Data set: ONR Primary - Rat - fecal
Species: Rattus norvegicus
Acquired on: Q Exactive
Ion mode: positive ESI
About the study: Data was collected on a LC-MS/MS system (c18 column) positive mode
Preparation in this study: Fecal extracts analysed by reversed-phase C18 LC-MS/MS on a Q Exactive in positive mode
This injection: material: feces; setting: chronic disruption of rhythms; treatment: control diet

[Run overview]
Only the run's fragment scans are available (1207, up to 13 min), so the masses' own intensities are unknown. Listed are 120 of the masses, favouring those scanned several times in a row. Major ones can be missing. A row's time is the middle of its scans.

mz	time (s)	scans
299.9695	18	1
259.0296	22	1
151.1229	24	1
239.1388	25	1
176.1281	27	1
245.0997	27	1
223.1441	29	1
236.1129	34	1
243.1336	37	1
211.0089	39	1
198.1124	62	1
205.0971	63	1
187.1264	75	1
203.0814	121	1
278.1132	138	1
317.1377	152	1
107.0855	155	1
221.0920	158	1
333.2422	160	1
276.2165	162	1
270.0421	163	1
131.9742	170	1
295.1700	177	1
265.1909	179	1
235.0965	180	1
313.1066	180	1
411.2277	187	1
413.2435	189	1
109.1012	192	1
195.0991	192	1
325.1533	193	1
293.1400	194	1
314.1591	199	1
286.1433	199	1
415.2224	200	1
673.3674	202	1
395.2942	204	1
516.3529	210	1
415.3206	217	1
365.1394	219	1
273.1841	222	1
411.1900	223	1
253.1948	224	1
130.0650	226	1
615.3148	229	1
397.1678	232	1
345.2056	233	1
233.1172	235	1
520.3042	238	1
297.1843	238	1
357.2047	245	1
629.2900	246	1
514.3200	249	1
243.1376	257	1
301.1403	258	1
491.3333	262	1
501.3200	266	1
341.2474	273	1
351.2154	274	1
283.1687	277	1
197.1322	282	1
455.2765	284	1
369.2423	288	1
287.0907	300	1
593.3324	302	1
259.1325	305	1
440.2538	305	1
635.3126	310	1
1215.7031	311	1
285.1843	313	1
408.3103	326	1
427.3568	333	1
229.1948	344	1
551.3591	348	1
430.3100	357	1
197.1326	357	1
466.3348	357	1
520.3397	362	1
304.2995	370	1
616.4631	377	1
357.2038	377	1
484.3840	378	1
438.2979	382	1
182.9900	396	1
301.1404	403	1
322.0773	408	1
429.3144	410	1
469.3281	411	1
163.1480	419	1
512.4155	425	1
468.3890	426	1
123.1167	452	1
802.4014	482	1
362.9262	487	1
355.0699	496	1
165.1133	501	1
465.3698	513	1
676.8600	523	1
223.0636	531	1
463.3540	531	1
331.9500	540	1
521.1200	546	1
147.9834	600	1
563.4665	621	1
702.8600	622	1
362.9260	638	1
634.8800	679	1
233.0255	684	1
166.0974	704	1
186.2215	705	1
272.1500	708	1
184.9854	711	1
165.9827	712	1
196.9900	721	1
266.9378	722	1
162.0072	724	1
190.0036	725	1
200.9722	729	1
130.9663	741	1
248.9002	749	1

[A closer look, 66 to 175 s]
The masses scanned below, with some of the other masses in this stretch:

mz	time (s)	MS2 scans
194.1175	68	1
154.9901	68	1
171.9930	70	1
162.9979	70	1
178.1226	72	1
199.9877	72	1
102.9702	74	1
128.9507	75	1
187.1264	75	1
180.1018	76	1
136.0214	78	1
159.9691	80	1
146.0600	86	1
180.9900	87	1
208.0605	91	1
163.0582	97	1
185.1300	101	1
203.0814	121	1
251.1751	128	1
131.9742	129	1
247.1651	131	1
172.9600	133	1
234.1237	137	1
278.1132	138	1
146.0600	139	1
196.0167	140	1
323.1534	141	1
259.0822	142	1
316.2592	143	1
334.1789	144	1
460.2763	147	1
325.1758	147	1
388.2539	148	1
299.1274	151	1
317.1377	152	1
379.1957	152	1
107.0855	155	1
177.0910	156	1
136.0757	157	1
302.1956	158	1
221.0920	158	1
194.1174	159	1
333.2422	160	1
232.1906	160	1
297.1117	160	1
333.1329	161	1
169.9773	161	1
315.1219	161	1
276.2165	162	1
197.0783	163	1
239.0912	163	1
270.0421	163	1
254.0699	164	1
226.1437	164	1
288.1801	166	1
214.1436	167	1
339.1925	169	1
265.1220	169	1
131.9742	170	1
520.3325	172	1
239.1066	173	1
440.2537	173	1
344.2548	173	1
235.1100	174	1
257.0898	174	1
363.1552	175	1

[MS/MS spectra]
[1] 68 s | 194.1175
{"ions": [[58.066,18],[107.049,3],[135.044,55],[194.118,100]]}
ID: Tentatively (4-carboxyphenyl)methyl-trimethylazanium, C[N+](C)(C)Cc1ccc(C(=O)O)cc1 or a related isomer (C11H16NO2, [M]+). Estimated probability 0.52.
Chance of each structure for C11H16NO2 [M]+: (4-carboxyphenyl)methyl-trimethylazanium, C[N+](C)(C)Cc1ccc(C(=O)O)cc1, p=0.48; (3-carboxyphenyl)methyl-trimethylazanium, C[N+](C)(C)Cc1cccc(C(=O)O)c1, p=0.06; not listed, p=0.46
Assigned peaks: 58.066 C3H8N+; 107.049 C7H7O+ loss of C4H9NO; 135.044 C8H7O2+ loss of C3H9N; 194.118 C11H16NO2+ precursor

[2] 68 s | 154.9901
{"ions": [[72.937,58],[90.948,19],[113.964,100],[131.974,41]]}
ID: Likely inorganic or metal-containing ion. Estimated probability 0.80.

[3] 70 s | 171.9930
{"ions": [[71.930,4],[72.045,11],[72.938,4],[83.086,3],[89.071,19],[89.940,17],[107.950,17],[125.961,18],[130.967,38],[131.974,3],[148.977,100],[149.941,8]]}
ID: Likely inorganic or metal-containing ion. Estimated probability 0.80.

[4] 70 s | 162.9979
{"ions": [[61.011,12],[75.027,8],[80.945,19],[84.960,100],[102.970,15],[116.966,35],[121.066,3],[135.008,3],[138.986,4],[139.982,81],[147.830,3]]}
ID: Likely inorganic or metal-containing ion. Estimated probability 0.80.

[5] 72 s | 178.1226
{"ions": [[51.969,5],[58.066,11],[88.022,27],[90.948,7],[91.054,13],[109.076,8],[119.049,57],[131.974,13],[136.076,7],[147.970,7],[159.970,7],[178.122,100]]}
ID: Composition C11H16NO+; not identified further. This scan alone may not settle the call. Estimated probability 0.98.
Chance of each structure for C11H16NO [M]+: trimethyl(phenacyl)azanium, C[N+](C)(C)CC(=O)c1ccccc1, p=0.35; (2-formylphenyl)methyl-trimethylazanium, C[N+](C)(C)Cc1ccccc1C=O, p=0.21; (3-formylphenyl)methyl-trimethylazanium, C[N+](C)(C)Cc1cccc(C=O)c1, p=0.06; [(E)-2-(4-hydroxyphenyl)ethenyl]-trimethylazanium, C[N+](C)(C)C=Cc1ccc(O)cc1, p=0.05; (4-formylphenyl)methyl-trimethylazanium, C[N+](C)(C)Cc1ccc(C=O)cc1, p=0.03; not listed, p=0.30
Assigned peaks: 58.066 C3H8N+; 91.054 C7H7+ loss of C4H9NO; 119.049 C8H7O+ loss of C3H9N; 136.076 C8H10NO+ loss of C3H6; 178.122 C11H16NO+ precursor

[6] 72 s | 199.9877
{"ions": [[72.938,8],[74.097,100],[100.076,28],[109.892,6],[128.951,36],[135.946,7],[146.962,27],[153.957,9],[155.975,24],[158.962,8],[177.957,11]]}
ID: Likely inorganic or metal-containing ion. Estimated probability 0.80.

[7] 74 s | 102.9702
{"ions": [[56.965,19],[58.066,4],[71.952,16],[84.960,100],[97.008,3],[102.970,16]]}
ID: Likely inorganic or metal-containing ion. Estimated probability 0.80.

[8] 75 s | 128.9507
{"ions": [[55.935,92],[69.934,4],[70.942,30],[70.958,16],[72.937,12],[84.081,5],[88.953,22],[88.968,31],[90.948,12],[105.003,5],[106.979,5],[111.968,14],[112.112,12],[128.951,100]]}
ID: Likely inorganic or metal-containing ion. Estimated probability 0.80.

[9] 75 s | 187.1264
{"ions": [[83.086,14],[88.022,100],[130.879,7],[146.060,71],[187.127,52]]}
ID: Composition C9H19N2S+; not identified further. This scan alone may not settle the call. Estimated probability 0.93.
Chance of each structure for C9H18N2S [M+H]+: 3-cyclohexyl-1,1-dimethylthiourea, CN(C)C(=S)NC1CCCCC1, p=0.34; not listed, p=0.66
Assigned peaks: 83.086 C6H11+; 88.022 C3H6NS+ loss of C6H13N; 187.127 C9H19N2S+ precursor

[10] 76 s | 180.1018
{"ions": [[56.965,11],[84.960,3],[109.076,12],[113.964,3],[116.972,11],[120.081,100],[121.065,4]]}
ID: Tentatively Methyl l-phenylalaninate, COC(=O)C(N)Cc1ccccc1 (C10H13NO2, [M+H]+). Estimated probability 0.61.
Chance of each structure for C10H13NO2 [M+H]+: Methyl l-phenylalaninate, COC(=O)C(N)Cc1ccccc1, p=0.61; not listed, p=0.39
Assigned peaks: 120.081 C8H10N+ loss of C2H4O2

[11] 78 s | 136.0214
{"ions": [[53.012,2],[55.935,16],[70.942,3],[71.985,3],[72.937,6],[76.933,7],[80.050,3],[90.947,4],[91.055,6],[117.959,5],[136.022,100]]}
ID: Likely inorganic or metal-containing ion. Estimated probability 0.80.

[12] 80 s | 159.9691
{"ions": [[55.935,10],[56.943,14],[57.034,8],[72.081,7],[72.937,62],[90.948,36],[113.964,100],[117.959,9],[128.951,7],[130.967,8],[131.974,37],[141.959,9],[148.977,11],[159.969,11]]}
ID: Likely inorganic or metal-containing ion. Estimated probability 0.80.

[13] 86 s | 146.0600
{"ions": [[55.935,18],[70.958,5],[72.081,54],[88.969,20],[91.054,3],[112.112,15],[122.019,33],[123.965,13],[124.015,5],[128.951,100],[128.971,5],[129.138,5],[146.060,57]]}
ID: Composition C9H8NO+; not identified further. This scan alone may not settle the call. Much of the strong signal is not assigned to this ion.

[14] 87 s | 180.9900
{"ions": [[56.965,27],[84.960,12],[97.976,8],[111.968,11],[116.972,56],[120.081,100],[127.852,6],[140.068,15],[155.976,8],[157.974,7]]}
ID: Likely inorganic or metal-containing ion. Estimated probability 0.80.

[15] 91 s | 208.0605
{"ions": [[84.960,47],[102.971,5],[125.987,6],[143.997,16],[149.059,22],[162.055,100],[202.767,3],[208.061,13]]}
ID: Likely calcium adduct ion: CaC4H14N3O4+. Estimated probability 0.60.

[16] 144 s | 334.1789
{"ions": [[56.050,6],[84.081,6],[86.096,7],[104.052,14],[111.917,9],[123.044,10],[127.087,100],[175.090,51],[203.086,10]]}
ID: Ion C14H28N3O4S+, likely [M+H]+ of C14H27N3O4S; structure open. Estimated probability 0.99.
Assigned peaks: 56.050 C3H6N+; 84.081 C5H10N+; 86.096 C5H12N+; 104.052 C4H10NS+; 123.044 C7H7O2+; 127.087 C6H11N2O+; 175.090 C7H15N2OS+; 203.086 C8H15N2O2S+

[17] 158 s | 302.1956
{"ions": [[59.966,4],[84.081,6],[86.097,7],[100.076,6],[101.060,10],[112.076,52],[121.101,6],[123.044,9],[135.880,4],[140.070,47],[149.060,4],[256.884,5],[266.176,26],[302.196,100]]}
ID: Best ion formula, uncertain: C15H28NO5+. Estimated probability 0.72.
Assigned peaks: 84.081 C5H10N+; 86.097 C5H12N+; 100.076 C5H10NO+; 101.060 C5H9O2+; 112.076 C6H10NO+; 121.101 C9H13+; 123.044 C7H7O2+; 140.070 C7H10NO2+; 149.060 C9H9O2+; 266.176 C15H24NO3+ loss of 2 H2O; 302.196 C15H28NO5+ precursor

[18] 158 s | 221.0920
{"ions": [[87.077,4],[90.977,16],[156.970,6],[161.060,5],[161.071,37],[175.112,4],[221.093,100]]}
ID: Best ion formula, uncertain: C11H13N2O3+. Estimated probability 0.68.
Assigned peaks: 161.060 C10H9O2+ loss of CH4N2O; 161.071 C9H9N2O+ loss of C2H4O2; 221.093 C11H13N2O3+ precursor

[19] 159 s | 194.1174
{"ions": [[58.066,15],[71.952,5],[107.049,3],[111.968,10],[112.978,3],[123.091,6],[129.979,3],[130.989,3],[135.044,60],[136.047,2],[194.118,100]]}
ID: Tentatively (4-carboxyphenyl)methyl-trimethylazanium, C[N+](C)(C)Cc1ccc(C(=O)O)cc1 or a related isomer (C11H16NO2, [M]+). Estimated probability 0.52.
Chance of each structure for C11H16NO2 [M]+: (4-carboxyphenyl)methyl-trimethylazanium, C[N+](C)(C)Cc1ccc(C(=O)O)cc1, p=0.47; (3-carboxyphenyl)methyl-trimethylazanium, C[N+](C)(C)Cc1cccc(C(=O)O)c1, p=0.06; not listed, p=0.47
Assigned peaks: 58.066 C3H8N+; 107.049 C7H7O+ loss of C4H9NO; 135.044 C8H7O2+ loss of C3H9N; 194.118 C11H16NO2+ precursor

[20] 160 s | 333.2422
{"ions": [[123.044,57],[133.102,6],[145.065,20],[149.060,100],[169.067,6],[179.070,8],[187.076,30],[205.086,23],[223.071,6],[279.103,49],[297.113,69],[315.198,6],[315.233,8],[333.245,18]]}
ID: Ion C21H33O3+, likely [M+H]+ of C21H32O3; structure open. Estimated probability 0.71.
Chance of each structure for C21H32O3 [M+H]+: 17alpha-hydroxypregnenolone, CC(=O)C1(O)CCC2C3CC=C4CC(O)CCC4(C)C3CCC21C, p=0.43; not listed, p=0.57
Assigned peaks: 123.044 C7H7O2+; 133.102 C10H13+; 145.065 C10H9O+; 149.060 C9H9O2+; 179.070 C10H11O3+; 205.086 C12H13O3+; 315.233 C21H31O2+ loss of H2O; 333.245 C21H33O3+ precursor

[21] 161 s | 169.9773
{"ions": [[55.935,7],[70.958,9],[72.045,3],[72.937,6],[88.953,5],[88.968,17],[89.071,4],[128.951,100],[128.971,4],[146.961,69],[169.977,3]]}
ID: Likely inorganic or metal-containing ion. Estimated probability 0.80.

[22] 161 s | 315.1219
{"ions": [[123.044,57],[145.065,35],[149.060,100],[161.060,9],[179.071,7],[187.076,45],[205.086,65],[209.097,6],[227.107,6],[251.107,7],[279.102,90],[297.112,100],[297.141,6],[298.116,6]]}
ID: Ion C18H19O5+, likely [M+H]+ of C18H18O5; structure open. Estimated probability 0.79.
Chance of each structure for C18H18O5 [M+H]+: 4-Hydroxyenterolactone, O=C1OCC(Cc2cccc(O)c2)C1Cc1ccc(O)c(O)c1, p=0.14; 4'-Hydroxyenterolactone, O=C1OCC(Cc2ccc(O)c(O)c2)C1Cc1cccc(O)c1, p=0.11; 5-Hydroxyenterolactone, O=C1OCC(Cc2cccc(O)c2)C1Cc1cc(O)cc(O)c1, p=0.05; 2'-Hydroxyenterolactone, O=C1OCC(Cc2cccc(O)c2O)C1Cc1cccc(O)c1, p=0.05; 2-Hydroxyenterolactone, O=C1OCC(Cc2cccc(O)c2)C1Cc1cccc(O)c1O, p=0.04; not listed, p=0.61
Assigned peaks: 123.044 C7H7O2+; 145.065 C10H9O+; 149.060 C9H9O2+; 161.060 C10H9O2+; 179.071 C10H11O3+; 187.076 C12H11O2+; 205.086 C12H13O3+; 209.097 C15H13O+; 227.107 C15H15O2+ loss of C3H4O3; 251.107 C17H15O2+ loss of CH2O2 + H2O; 279.102 C18H15O3+ loss of 2 H2O; 297.112 C18H17O4+ loss of H2O

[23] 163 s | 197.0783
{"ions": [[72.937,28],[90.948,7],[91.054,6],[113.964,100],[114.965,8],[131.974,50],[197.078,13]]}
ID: Likely inorganic or metal-containing ion. Estimated probability 0.80.

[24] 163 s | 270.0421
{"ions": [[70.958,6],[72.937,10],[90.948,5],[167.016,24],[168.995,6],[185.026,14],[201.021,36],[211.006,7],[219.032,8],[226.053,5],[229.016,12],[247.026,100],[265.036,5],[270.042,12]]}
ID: Likely iron adduct ion: FeC10H16NO4+. Estimated probability 0.66.

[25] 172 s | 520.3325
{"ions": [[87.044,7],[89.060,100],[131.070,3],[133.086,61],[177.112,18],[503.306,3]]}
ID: [M+NH4]+ of undecaethylene glycol (C22H46O12); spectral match. OCCOCCOCCOCCOCCOCCOCCOCCOCCOCCOCCO A positional isomer or stereoisomer could give the same spectrum. Belongs to Organic oxygen compounds / Organooxygen compounds.
Assigned peaks: 87.044 C4H7O2+; 89.060 C4H9O2+ (*CCOCCO); 131.070 C6H11O3+; 133.086 C6H13O3+ (*CCOCCOCCO); 177.112 C8H17O4+ (*CCOCCOCCOCCO); 503.306 C22H47O12+ loss of NH3

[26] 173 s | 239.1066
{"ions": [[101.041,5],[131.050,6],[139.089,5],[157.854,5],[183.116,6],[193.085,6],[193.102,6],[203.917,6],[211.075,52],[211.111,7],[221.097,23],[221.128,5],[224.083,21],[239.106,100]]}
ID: Composition C16H15O2+; not identified further. Estimated probability 1.00.
Assigned peaks: 131.050 C9H7O+; 183.116 C14H15+ loss of C2O2; 193.102 C15H13+ loss of CH2O2; 211.075 C14H11O2+ loss of C2H4; 211.111 C15H15O+ loss of CO; 221.097 C16H13O+ loss of H2O; 224.083 C15H12O2+•; 239.106 C16H15O2+ precursor

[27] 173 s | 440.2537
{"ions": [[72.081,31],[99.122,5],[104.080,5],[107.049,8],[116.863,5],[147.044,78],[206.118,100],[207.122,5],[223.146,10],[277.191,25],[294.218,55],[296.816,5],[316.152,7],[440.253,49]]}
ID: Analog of Dicoumaroyl Spermidine (O=C(C=Cc1ccc(O)cc1)NCCCCNCCCNC(=O)C=Cc1ccc(O)cc1); mass difference +2.0157, +H2. Ion C25H34N3O4+, neutral C25H33N3O4. The link is tentative.
Assigned peaks: 72.081 C4H10N+; 147.044 C9H7O2+; 206.118 C12H16NO2+; 277.191 C16H25N2O2+; 294.218 C16H28N3O2+; 440.253 C25H34N3O4+ precursor

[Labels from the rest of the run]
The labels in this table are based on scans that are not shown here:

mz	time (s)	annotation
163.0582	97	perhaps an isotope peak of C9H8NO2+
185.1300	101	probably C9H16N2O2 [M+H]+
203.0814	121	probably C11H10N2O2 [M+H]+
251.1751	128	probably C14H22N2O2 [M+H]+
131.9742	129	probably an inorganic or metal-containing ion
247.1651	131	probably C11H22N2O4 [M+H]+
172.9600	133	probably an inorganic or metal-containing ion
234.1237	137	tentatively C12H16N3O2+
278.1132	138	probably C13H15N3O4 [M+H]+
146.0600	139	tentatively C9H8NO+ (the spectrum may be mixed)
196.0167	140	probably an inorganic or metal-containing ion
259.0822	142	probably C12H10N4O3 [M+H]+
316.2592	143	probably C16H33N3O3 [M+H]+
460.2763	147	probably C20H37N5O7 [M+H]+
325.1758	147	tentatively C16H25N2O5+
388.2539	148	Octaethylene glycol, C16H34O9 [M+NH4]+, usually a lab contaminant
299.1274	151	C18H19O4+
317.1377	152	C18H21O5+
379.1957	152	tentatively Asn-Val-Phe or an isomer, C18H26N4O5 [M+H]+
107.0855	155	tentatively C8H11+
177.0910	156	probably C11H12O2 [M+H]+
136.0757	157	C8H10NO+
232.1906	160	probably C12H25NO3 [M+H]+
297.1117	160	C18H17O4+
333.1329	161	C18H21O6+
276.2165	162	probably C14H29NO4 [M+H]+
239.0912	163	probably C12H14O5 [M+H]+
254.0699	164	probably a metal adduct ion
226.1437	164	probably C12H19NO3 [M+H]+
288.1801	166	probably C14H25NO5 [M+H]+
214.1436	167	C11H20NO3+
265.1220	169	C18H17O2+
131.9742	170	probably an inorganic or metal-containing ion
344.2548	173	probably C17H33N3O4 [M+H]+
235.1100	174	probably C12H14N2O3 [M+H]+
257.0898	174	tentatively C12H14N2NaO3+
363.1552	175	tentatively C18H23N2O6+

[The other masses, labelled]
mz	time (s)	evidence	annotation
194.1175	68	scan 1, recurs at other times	tentatively (4-carboxyphenyl)methyl-trimethylazanium or an isomer, C11H16NO2 [M]+, usually a lab contaminant (perhaps background, or a peak's tail)
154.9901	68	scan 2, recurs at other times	probably an inorganic or metal-containing ion (perhaps background, or a peak's tail)
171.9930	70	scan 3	probably an inorganic or metal-containing ion
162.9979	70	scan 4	probably an inorganic or metal-containing ion
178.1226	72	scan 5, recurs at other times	probably C11H16NO+ (perhaps background, or a peak's tail)
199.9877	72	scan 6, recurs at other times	probably an inorganic or metal-containing ion (perhaps background, or a peak's tail)
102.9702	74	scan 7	probably an inorganic or metal-containing ion
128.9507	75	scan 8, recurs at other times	probably an inorganic or metal-containing ion (perhaps background, or a peak's tail)
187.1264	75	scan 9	probably C9H19N2S+
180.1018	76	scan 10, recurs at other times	tentatively Methyl l-phenylalaninate, C10H13NO2 [M+H]+ (perhaps background, or a peak's tail)
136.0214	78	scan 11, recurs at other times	probably an inorganic or metal-containing ion (perhaps background, or a peak's tail)
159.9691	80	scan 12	probably an inorganic or metal-containing ion
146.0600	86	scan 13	probably C9H8NO+ (the spectrum may be mixed)
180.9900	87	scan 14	probably an inorganic or metal-containing ion
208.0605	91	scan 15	probably a calcium adduct ion
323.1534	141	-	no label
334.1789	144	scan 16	probably C14H27N3O4S [M+H]+
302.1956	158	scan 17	tentatively C15H28NO5+
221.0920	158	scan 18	tentatively C11H13N2O3+
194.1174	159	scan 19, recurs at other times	tentatively (4-carboxyphenyl)methyl-trimethylazanium or an isomer, C11H16NO2 [M]+, usually a lab contaminant (perhaps background, or a peak's tail)
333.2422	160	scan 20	probably C21H32O3 [M+H]+
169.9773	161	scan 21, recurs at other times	probably an inorganic or metal-containing ion (perhaps background, or a peak's tail)
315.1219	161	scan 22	probably C18H18O5 [M+H]+
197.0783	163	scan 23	probably an inorganic or metal-containing ion
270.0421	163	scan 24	probably an iron adduct ion
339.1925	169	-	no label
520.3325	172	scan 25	putatively undecaethylene glycol, C22H46O12 [M+NH4]+, usually a lab contaminant
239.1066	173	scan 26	C16H15O2+
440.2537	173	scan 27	C25H34N3O4+